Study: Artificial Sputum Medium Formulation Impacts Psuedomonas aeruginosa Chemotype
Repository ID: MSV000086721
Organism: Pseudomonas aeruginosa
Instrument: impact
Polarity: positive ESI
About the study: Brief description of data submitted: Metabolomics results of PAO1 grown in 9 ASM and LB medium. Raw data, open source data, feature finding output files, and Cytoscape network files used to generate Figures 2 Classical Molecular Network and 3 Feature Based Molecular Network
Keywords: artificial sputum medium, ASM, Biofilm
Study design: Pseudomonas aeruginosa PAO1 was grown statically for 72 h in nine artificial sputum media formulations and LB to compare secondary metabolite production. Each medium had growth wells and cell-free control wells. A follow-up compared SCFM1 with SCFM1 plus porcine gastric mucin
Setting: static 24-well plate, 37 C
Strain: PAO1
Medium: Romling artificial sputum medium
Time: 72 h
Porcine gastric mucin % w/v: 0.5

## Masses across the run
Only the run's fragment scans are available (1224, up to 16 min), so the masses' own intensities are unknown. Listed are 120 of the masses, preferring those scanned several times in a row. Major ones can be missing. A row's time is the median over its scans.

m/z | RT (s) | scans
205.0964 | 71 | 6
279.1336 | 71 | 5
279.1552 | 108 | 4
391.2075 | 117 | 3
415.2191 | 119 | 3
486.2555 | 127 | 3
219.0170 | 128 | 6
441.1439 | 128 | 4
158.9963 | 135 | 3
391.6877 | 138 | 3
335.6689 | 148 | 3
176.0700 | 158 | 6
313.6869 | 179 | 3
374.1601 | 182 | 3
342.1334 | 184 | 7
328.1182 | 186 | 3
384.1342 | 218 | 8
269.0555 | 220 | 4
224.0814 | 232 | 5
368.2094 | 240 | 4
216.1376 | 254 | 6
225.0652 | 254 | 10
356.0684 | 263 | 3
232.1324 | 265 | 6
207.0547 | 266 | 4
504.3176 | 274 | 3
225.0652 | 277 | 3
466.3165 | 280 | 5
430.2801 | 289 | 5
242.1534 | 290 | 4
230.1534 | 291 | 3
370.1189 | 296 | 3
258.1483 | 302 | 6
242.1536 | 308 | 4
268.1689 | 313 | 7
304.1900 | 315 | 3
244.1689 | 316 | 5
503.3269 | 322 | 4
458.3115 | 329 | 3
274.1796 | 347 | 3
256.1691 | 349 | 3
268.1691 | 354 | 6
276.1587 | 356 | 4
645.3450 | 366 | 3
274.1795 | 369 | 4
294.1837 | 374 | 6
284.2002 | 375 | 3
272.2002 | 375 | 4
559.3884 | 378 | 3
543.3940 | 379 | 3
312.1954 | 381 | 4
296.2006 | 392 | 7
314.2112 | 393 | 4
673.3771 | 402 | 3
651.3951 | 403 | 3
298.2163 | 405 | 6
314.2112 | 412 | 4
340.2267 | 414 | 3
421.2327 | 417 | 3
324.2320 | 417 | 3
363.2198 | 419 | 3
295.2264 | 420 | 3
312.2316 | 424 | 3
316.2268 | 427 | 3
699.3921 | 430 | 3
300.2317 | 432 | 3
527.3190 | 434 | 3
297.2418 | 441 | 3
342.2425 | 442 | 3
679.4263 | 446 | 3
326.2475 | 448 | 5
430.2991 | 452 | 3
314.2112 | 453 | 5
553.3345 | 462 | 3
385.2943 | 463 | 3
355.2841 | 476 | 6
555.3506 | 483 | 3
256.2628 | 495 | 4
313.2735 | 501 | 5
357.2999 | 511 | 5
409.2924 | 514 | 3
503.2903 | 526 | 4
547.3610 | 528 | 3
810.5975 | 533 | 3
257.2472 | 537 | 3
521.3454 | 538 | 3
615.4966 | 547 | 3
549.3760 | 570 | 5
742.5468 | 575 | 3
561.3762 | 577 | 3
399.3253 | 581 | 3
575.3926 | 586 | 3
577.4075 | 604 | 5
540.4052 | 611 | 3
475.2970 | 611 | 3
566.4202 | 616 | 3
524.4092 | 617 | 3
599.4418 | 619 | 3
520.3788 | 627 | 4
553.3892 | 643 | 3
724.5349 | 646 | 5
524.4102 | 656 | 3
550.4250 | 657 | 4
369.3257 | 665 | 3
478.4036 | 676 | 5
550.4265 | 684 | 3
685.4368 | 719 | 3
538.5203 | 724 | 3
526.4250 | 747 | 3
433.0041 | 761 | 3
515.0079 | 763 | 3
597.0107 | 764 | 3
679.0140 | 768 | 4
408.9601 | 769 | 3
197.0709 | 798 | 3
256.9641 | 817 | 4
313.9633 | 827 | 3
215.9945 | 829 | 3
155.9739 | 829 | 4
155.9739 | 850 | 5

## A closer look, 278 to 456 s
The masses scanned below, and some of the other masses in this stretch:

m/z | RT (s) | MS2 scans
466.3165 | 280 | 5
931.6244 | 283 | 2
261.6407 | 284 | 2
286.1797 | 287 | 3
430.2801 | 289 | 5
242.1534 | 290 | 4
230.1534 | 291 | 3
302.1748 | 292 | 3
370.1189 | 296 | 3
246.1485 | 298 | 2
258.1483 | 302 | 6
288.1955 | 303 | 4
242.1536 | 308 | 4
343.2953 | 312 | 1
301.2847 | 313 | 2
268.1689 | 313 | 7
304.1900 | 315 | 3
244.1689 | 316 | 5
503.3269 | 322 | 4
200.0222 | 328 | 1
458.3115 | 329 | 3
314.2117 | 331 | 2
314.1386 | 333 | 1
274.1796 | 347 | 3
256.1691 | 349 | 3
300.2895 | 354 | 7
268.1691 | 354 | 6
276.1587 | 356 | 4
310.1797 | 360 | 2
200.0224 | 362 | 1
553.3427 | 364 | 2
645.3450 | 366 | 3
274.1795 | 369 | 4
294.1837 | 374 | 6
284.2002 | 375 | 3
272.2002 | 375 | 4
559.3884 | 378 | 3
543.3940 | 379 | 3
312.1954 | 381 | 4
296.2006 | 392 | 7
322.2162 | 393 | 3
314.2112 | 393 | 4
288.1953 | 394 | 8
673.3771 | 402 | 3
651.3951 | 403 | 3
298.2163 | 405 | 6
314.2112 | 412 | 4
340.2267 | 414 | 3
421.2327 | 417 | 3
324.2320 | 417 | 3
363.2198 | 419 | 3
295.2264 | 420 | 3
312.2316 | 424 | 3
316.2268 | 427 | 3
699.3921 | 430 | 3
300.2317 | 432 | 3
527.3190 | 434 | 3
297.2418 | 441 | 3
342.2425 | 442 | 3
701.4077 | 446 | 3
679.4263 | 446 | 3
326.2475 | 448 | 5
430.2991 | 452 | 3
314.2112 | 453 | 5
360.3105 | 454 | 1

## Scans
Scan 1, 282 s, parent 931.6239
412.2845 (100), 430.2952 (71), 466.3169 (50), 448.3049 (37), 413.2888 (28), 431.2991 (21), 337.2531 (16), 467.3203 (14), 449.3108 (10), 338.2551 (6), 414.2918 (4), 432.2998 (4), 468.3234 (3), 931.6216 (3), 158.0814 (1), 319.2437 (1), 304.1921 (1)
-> Composition C52H87N2O12+; not identified further. Likely class: Steroids and steroid derivatives.
Assigned peaks: 337.2531 C24H33O+; 412.2845 C26H38NO3+; 430.2952 C26H40NO4+; 448.3049 C26H42NO5+; 466.3169 C26H44NO6+; 931.6216 precursor

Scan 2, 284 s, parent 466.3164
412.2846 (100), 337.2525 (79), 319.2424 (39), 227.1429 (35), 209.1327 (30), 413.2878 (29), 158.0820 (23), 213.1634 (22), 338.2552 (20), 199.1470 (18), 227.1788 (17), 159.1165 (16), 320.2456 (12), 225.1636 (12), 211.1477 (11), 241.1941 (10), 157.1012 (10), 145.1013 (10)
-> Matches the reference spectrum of glycocholic acid. Formula C26H43NO6, ion [M+H]+, structure CC(CCC(O)=NCC(=O)O)C1CCC2C3C(O)CC4CC(O)CCC4(C)C3CC(O)C12C. (Steroids and steroid derivatives).
Assigned peaks: 145.1013 C11H13+; 157.1012 C12H13+; 159.1165 C12H15+; 199.1470 C15H19+; 209.1327 C16H17+; 211.1477 C16H19+; 213.1634 C16H21+; 225.1636 C17H21+; 227.1429 C16H19O+; 227.1788 C17H23+; 241.1941 C18H25+; 319.2424 C24H31+; 337.2525 C24H33O+; 412.2846 C26H38NO3+

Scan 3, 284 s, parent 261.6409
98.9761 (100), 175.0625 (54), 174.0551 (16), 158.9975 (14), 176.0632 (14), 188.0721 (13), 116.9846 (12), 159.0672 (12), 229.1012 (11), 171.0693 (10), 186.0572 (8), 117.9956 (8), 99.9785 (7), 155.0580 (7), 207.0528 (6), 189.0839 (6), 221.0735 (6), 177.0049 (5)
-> Likely inorganic or metal-containing ion. This scan alone may not settle the call.

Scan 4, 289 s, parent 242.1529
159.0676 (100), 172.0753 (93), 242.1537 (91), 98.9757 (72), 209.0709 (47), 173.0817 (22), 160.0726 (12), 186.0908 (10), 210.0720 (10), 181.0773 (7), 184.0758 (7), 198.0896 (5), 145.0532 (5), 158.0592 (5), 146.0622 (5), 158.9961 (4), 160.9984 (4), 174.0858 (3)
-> Composition C16H20NO+; not identified further. Likely class: Quinolines and derivatives.
Assigned peaks: 158.0592 C10H8NO+; 159.0676 C10H9NO+•; 172.0753 C11H10NO+; 184.0758 C12H10NO+; 186.0908 C12H12NO+; 242.1537 precursor

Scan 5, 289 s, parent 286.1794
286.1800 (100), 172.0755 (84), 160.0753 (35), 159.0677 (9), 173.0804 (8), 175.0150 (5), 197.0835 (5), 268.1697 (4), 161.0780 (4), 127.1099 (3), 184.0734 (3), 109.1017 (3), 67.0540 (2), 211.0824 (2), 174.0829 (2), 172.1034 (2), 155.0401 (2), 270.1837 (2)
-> C18H24NO2+; most likely C18H23NO2 as [M+H]+. No structure assigned. Likely class: Quinolines and derivatives.
Assigned peaks: 159.0677 C10H9NO+•; 160.0753 C10H10NO+; 172.0755 C11H10NO+; 268.1697 C18H22NO+; 286.1800 precursor

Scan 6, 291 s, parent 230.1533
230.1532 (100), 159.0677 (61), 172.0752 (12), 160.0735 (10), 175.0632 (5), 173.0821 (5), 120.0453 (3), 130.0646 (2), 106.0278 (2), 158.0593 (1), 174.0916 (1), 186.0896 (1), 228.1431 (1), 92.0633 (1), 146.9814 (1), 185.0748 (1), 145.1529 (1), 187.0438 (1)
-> C15H20NO+; most likely C15H19NO as [M+H]+. No structure assigned. This scan alone may not settle the call.
Ranked candidates for C15H19NO [M+H]+: 2-hexyl-1H-quinolin-4-one, CCCCCCc1cc(=O)c2ccccc2[nH]1 (in silico): 0.12; not listed: 0.88
Assigned peaks: 159.0677 C10H9NO+•; 172.0752 C11H10NO+; 230.1532 precursor

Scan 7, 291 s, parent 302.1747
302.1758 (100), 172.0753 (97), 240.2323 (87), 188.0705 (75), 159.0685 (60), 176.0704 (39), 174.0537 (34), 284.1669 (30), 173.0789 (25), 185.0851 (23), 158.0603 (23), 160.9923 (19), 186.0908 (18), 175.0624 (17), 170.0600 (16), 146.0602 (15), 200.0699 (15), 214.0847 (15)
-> Tentative composition C18H24NO3+.
Assigned peaks: 146.0602 C9H8NO+; 158.0603 C10H8NO+; 159.0685 C10H9NO+•; 170.0600 C11H8NO+; 172.0753 C11H10NO+; 174.0537 C10H8NO2+; 175.0624 C10H9NO2+•; 176.0704 C10H10NO2+; 186.0908 C12H12NO+; 188.0705 C11H10NO2+; 200.0699 C12H10NO2+; 214.0847 C13H12NO2+; 302.1758 precursor

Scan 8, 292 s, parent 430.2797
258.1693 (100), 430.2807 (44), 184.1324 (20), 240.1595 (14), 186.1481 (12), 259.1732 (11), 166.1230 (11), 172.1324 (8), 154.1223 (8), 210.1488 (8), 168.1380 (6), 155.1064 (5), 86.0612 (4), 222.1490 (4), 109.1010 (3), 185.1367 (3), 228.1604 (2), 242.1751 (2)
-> Tentative composition C23H36N5O3+. This scan alone may not settle the call.
Assigned peaks: 154.1223 C9H16NO+; 155.1064 C9H15O2+; 166.1230 C10H16NO+; 168.1380 C10H18NO+; 172.1324 C9H18NO2+; 184.1324 C10H18NO2+; 186.1481 C10H20NO2+; 210.1488 C12H20NO2+; 240.1595 C13H22NO3+; 258.1693 C14H20N5+; 430.2807 precursor

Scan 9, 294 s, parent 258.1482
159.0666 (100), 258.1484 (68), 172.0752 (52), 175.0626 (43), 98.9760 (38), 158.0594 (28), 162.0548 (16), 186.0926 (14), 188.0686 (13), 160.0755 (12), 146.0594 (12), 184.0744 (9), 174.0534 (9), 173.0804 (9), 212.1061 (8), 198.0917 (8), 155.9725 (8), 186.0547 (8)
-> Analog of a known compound (CCCCCC=CCc1c(C)c(O)c2ccccc2[n+]1[O-]); mass difference -28.0313, -C2H4. Formula C16H19NO2, [M+H]+. The link is tentative.
Assigned peaks: 146.0594 C9H8NO+; 158.0594 C10H8NO+; 159.0666 C10H9NO+•; 160.0755 C10H10NO+; 162.0548 C9H8NO2+; 172.0752 C11H10NO+; 175.0626 C10H9NO2+•; 186.0547 C11H8NO2+; 198.0917 C13H12NO+; 212.1061 C14H14NO+; 258.1484 precursor

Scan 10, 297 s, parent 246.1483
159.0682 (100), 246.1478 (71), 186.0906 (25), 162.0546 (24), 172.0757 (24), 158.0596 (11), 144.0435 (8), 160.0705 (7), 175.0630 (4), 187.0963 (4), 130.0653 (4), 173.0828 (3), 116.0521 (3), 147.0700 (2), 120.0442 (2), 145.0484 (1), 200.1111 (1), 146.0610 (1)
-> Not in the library, but it fragments like HHQ (CCCCCCCc1cc(=O)c2ccccc2[nH]1) offset by +1.9793 = +O -CH2. Likely C15H19NO2, observed as [M+H]+. The formula is firmer than the structure.
Assigned peaks: 130.0653 C9H8N+; 158.0596 C10H8NO+; 159.0682 C10H9NO+•; 162.0546 C9H8NO2+; 172.0757 C11H10NO+; 186.0906 C12H12NO+; 246.1478 precursor

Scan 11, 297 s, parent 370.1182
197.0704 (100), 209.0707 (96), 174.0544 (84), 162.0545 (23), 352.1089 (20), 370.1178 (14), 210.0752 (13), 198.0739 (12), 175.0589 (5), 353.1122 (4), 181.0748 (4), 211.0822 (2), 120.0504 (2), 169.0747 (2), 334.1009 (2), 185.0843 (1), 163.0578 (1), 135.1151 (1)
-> Mass differences fit H2O to 352.1089.

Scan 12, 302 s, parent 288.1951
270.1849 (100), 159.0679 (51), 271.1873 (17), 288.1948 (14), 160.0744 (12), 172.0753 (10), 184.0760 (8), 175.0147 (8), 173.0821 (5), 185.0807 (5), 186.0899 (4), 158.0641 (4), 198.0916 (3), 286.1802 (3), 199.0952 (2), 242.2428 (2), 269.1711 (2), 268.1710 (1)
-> Tentative composition C18H26NO2+. This scan alone may not settle the call.
Assigned peaks: 159.0679 C10H9NO+•; 172.0753 C11H10NO+; 186.0899 C12H12NO+; 270.1849 C18H24NO+; 288.1948 precursor

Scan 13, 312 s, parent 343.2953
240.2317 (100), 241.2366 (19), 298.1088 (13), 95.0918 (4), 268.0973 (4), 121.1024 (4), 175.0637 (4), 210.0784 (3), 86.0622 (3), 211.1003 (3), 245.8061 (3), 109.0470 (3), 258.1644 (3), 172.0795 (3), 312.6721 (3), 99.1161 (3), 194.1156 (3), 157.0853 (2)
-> Composition C19H39N2O3+; not identified further. Likely class: Carboxylic acids and derivatives.
Assigned peaks: 240.2317 C15H30NO+

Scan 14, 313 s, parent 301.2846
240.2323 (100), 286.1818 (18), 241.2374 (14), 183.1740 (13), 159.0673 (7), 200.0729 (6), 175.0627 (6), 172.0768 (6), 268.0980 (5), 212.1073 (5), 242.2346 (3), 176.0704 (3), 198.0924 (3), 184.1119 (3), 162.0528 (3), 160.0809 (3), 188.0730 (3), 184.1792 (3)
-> [M+H]+ of C17H36N2O2; a weak lead is lauramidopropyl dimethylamine oxide, CCCCCCCCCCCC(=O)NCCC[N+](C)(C)[O-] or something close to it. This scan alone may not settle the call.
Assigned peaks: 183.1740 C12H23O+; 240.2323 C15H30NO+

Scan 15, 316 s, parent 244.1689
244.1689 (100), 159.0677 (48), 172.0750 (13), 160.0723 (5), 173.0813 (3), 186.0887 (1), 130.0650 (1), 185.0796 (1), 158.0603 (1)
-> HHQ, CCCCCCCc1cc(=O)c2ccccc2[nH]1; C16H21NO, [M+H]+. No standard was run. Likely class: Quinolines and derivatives.
Ranked candidates for C16H21NO [M+H]+: HHQ, CCCCCCCc1cc(=O)c2ccccc2[nH]1: 1.00; not listed: 0.00
Assigned peaks: 159.0677 C10H9NO+•; 172.0750 C11H10NO+ (piece *CCc1cc(=O)c2ccccc2[nH]1); 244.1689 precursor

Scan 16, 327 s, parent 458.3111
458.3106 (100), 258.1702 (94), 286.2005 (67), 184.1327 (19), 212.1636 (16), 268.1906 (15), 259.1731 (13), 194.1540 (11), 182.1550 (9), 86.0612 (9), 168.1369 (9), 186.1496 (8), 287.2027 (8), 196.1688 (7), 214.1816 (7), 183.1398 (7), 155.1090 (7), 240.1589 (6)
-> Candidate ion formulas, none certain: C24H44NO7+, score 0.49.

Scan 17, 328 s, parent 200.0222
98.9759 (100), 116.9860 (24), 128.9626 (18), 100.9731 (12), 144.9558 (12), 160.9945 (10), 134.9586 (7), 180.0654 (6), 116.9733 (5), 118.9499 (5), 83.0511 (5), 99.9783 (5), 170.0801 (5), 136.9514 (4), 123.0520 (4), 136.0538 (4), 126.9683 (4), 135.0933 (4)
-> Likely inorganic or metal-containing ion.

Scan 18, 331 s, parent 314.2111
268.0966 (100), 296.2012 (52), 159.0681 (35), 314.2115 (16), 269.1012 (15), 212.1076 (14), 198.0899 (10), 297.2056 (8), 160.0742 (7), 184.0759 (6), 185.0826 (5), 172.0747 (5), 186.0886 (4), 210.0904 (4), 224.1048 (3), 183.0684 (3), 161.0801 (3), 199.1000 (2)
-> Tentative composition C20H28NO2+.

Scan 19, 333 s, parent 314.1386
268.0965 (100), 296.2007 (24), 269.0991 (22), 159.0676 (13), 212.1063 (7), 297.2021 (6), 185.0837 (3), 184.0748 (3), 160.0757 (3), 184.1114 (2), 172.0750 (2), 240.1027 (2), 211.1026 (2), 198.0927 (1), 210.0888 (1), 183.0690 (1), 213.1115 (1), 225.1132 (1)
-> Likely Coumarin 314, CCOC(=O)c1cc2cc3c4c(c2oc1=O)CCCN4CCC3 (C18H19NO4, [M+H]+). Likely class: Coumarins and derivatives.
Ranked candidates for C18H19NO4 [M+H]+: Coumarin 314, CCOC(=O)c1cc2cc3c4c(c2oc1=O)CCCN4CCC3: 0.86; not listed: 0.14
Assigned peaks: 159.0676 C10H9NO+•; 212.1063 C14H14NO+; 268.0965 C16H14NO3+

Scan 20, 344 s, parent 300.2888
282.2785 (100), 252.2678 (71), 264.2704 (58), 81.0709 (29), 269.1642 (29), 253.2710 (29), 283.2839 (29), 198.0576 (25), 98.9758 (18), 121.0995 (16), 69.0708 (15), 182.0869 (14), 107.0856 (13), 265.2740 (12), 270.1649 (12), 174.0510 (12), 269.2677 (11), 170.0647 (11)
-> A weak lead: SPB 18:1;O2, C18H37NO2, [M+H]+.

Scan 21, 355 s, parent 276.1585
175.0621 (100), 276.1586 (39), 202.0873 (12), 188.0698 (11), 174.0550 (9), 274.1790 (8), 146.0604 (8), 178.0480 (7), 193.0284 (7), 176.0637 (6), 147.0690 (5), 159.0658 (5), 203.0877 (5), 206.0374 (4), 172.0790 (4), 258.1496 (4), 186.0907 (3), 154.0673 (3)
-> C16H22NO3+; most likely C16H21NO3 as [M+H]+. No structure assigned. This scan alone may not settle the call.
Ranked candidates for C16H21NO3 [M+H]+: 3-hydroxy-2-(7-hydroxyheptyl)-1H-quinolin-4-one, OCCCCCCCc1nc2ccccc2c(O)c1O (in silico): 0.08; CCCC(O)CCCc1nc2ccccc2c(O)c1O (in silico): 0.04; not listed: 0.88
Assigned peaks: 146.0604 C9H8NO+; 174.0550 C10H8NO2+; 175.0621 C10H9NO2+•; 188.0698 C11H10NO2+; 276.1586 precursor

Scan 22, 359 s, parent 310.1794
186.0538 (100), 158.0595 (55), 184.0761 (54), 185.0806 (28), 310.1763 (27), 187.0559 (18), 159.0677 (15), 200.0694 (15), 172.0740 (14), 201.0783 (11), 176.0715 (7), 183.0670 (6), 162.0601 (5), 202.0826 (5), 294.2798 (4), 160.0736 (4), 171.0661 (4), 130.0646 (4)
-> Candidate ion formulas, none certain: C20H24NO2+, score 0.92. Assuming C20H24NO2+: peaks explained: 200.0694 C12H10NO2+, 186.0538 C11H8NO2+, 184.0761 C12H10NO+, 158.0595 C10H8NO+.

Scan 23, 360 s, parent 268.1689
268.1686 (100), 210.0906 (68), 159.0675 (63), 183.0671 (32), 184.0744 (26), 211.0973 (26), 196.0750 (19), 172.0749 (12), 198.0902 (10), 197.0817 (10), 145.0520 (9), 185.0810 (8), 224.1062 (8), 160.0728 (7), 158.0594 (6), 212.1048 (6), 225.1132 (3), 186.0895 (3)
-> Candidate ion formulas, none certain: C18H22NO+, score 0.91. Top candidate: [M+H]+ of C18H21NO. Assuming C18H22NO+: assigned product ions: 224.1062 C15H14NO+, 210.0906 C14H12NO+, 198.0902 C13H12NO+, 196.0750 C13H10NO+, 172.0749 C11H10NO+, 158.0594 C10H8NO+.

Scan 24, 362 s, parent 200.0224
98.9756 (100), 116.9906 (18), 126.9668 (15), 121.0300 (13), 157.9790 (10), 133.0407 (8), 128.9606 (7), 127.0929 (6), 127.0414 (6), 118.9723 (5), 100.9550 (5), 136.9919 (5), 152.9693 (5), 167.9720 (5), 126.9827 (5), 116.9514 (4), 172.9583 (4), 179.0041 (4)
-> Likely inorganic or metal-containing ion.

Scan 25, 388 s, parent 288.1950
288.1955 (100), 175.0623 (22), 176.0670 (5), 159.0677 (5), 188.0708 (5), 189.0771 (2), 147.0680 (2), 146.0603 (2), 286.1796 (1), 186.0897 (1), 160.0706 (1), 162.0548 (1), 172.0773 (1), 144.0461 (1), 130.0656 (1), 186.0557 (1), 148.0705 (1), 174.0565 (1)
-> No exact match. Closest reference: 1-Methyl-2-nonylquinolin-4(1H)-one, CCCCCCCCCc1cc(=O)c2ccccc2n1C ([M+H]+ 286.2165), shifted by +1.9793 (+O -CH2). That gives C18H25NO2 ([M+H]+). The scaffold is a hypothesis.
Assigned peaks: 130.0656 C9H8N+; 146.0603 C9H8NO+; 159.0677 C10H9NO+•; 162.0548 C9H8NO2+; 175.0623 C10H9NO2+•; 188.0708 C11H10NO2+; 189.0771 C11H11NO2+•; 288.1955 precursor

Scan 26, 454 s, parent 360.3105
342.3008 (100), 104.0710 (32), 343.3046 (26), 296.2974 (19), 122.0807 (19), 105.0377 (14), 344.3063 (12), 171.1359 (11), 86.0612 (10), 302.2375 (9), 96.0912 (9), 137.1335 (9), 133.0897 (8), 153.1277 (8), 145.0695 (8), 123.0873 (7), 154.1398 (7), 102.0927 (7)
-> Composition C20H42NO4+; not identified further.
Assigned peaks: 104.0710 C4H10NO2+; 122.0807 C4H12NO3+; 153.1277 C10H17O+; 342.3008 C20H40NO3+

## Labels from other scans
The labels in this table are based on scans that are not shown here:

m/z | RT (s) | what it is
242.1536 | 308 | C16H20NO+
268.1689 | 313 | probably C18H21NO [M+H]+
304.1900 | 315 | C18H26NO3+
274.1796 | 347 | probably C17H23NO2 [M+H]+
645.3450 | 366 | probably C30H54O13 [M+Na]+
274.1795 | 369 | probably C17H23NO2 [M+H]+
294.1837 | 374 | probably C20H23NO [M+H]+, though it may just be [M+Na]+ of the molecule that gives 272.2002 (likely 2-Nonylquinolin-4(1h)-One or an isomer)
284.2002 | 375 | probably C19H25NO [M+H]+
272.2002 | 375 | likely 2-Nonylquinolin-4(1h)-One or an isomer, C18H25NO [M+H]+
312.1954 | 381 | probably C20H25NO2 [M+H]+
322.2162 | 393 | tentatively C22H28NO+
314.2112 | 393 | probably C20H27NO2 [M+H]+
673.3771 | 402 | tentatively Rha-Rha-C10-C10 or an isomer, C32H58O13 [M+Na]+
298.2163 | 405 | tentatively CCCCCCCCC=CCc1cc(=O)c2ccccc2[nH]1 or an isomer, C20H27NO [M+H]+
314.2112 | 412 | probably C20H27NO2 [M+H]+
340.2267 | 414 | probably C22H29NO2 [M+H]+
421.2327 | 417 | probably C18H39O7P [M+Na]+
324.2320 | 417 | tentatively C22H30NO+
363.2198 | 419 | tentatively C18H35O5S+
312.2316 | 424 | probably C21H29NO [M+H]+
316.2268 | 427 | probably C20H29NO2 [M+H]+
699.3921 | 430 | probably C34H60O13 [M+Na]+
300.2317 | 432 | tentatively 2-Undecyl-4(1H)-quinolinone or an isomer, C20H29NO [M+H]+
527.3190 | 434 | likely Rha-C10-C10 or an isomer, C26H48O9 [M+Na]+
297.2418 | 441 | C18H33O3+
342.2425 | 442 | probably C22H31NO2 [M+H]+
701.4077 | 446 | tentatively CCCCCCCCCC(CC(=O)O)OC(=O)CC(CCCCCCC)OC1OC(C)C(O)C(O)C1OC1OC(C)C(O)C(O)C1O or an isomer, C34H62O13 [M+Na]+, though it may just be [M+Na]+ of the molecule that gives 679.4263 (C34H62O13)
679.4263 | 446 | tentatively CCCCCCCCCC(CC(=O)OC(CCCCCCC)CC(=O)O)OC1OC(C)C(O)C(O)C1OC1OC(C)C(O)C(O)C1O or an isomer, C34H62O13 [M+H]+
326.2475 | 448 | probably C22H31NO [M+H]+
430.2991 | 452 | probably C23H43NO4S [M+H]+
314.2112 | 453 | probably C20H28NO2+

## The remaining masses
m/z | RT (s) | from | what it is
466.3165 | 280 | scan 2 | putatively glycocholic acid, C26H43NO6 [M+H]+
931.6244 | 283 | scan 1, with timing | probably [2M+H]+ of the molecule that gives 466.3165 (putatively glycocholic acid)
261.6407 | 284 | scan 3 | probably an inorganic or metal-containing ion
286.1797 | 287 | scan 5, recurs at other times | probably C18H23NO2 [M+H]+ (perhaps background, or a peak's tail)
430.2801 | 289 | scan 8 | tentatively C23H36N5O3+
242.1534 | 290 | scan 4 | C16H20NO+
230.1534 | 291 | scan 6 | probably C15H19NO [M+H]+
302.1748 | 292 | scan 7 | tentatively C18H24NO3+
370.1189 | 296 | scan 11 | unlabelled
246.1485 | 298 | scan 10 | probably C15H19NO2 [M+H]+
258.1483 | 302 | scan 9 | probably C16H19NO2 [M+H]+
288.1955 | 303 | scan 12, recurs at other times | tentatively C18H26NO2+ (perhaps background, or a peak's tail)
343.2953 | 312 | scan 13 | C19H39N2O3+
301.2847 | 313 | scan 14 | tentatively lauramidopropyl dimethylamine oxide or an isomer, C17H36N2O2 [M+H]+, usually a lab contaminant
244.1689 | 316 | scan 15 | HHQ, C16H21NO [M+H]+
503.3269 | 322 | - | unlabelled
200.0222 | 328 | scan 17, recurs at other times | probably an inorganic or metal-containing ion (perhaps background, or a peak's tail)
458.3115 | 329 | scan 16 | unlabelled
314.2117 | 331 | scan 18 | tentatively C20H28NO2+
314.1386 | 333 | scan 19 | likely Coumarin 314, C18H19NO4 [M+H]+, usually a lab contaminant
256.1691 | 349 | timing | probably [M+H-H2O]+ of the molecule that gives 274.1796 (C17H23NO2)
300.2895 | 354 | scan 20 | tentatively SPB 18:1;O2, C18H37NO2 [M+H]+
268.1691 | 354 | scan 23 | unlabelled
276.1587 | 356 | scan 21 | probably C16H21NO3 [M+H]+
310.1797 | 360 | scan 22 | unlabelled
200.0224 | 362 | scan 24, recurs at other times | probably an inorganic or metal-containing ion (perhaps background, or a peak's tail)
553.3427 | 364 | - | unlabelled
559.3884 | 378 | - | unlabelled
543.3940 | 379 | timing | probably [2M+H]+ of the molecule that gives 272.2002 (likely 2-Nonylquinolin-4(1h)-One or an isomer)
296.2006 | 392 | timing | probably [M+H-H2O]+ of the molecule that gives 314.2112 (C20H27NO2)
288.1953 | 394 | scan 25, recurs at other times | probably C18H25NO2 [M+H]+ (perhaps background, or a peak's tail)
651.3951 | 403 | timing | probably [M+H]+ of the molecule that gives 673.3771 (tentatively Rha-Rha-C10-C10 or an isomer)
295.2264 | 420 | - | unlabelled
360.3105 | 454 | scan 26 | C20H42NO4+

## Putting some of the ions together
- At 280 s, 2 masses probably come from one molecule, putatively glycocholic acid (C26H43NO6): 466.3165 [M+H]+ and 931.6244 [2M+H]+.
- At 347 s, 2 masses probably come from one molecule, C17H23NO2: 274.1796 [M+H]+ and 256.1691 [M+H-H2O]+.
- At 375 s, 2 masses probably come from one molecule, likely 2-Nonylquinolin-4(1h)-One or an isomer (C18H25NO): 272.2002 [M+H]+ and 543.3940 [2M+H]+.
- At 393 s, 2 masses probably come from one molecule, C20H27NO2: 314.2112 [M+H]+ and 296.2006 [M+H-H2O]+.
- At 402 s, 2 masses probably come from one molecule, tentatively Rha-Rha-C10-C10 or an isomer (C32H58O13): 673.3771 [M+Na]+ and 651.3951 [M+H]+.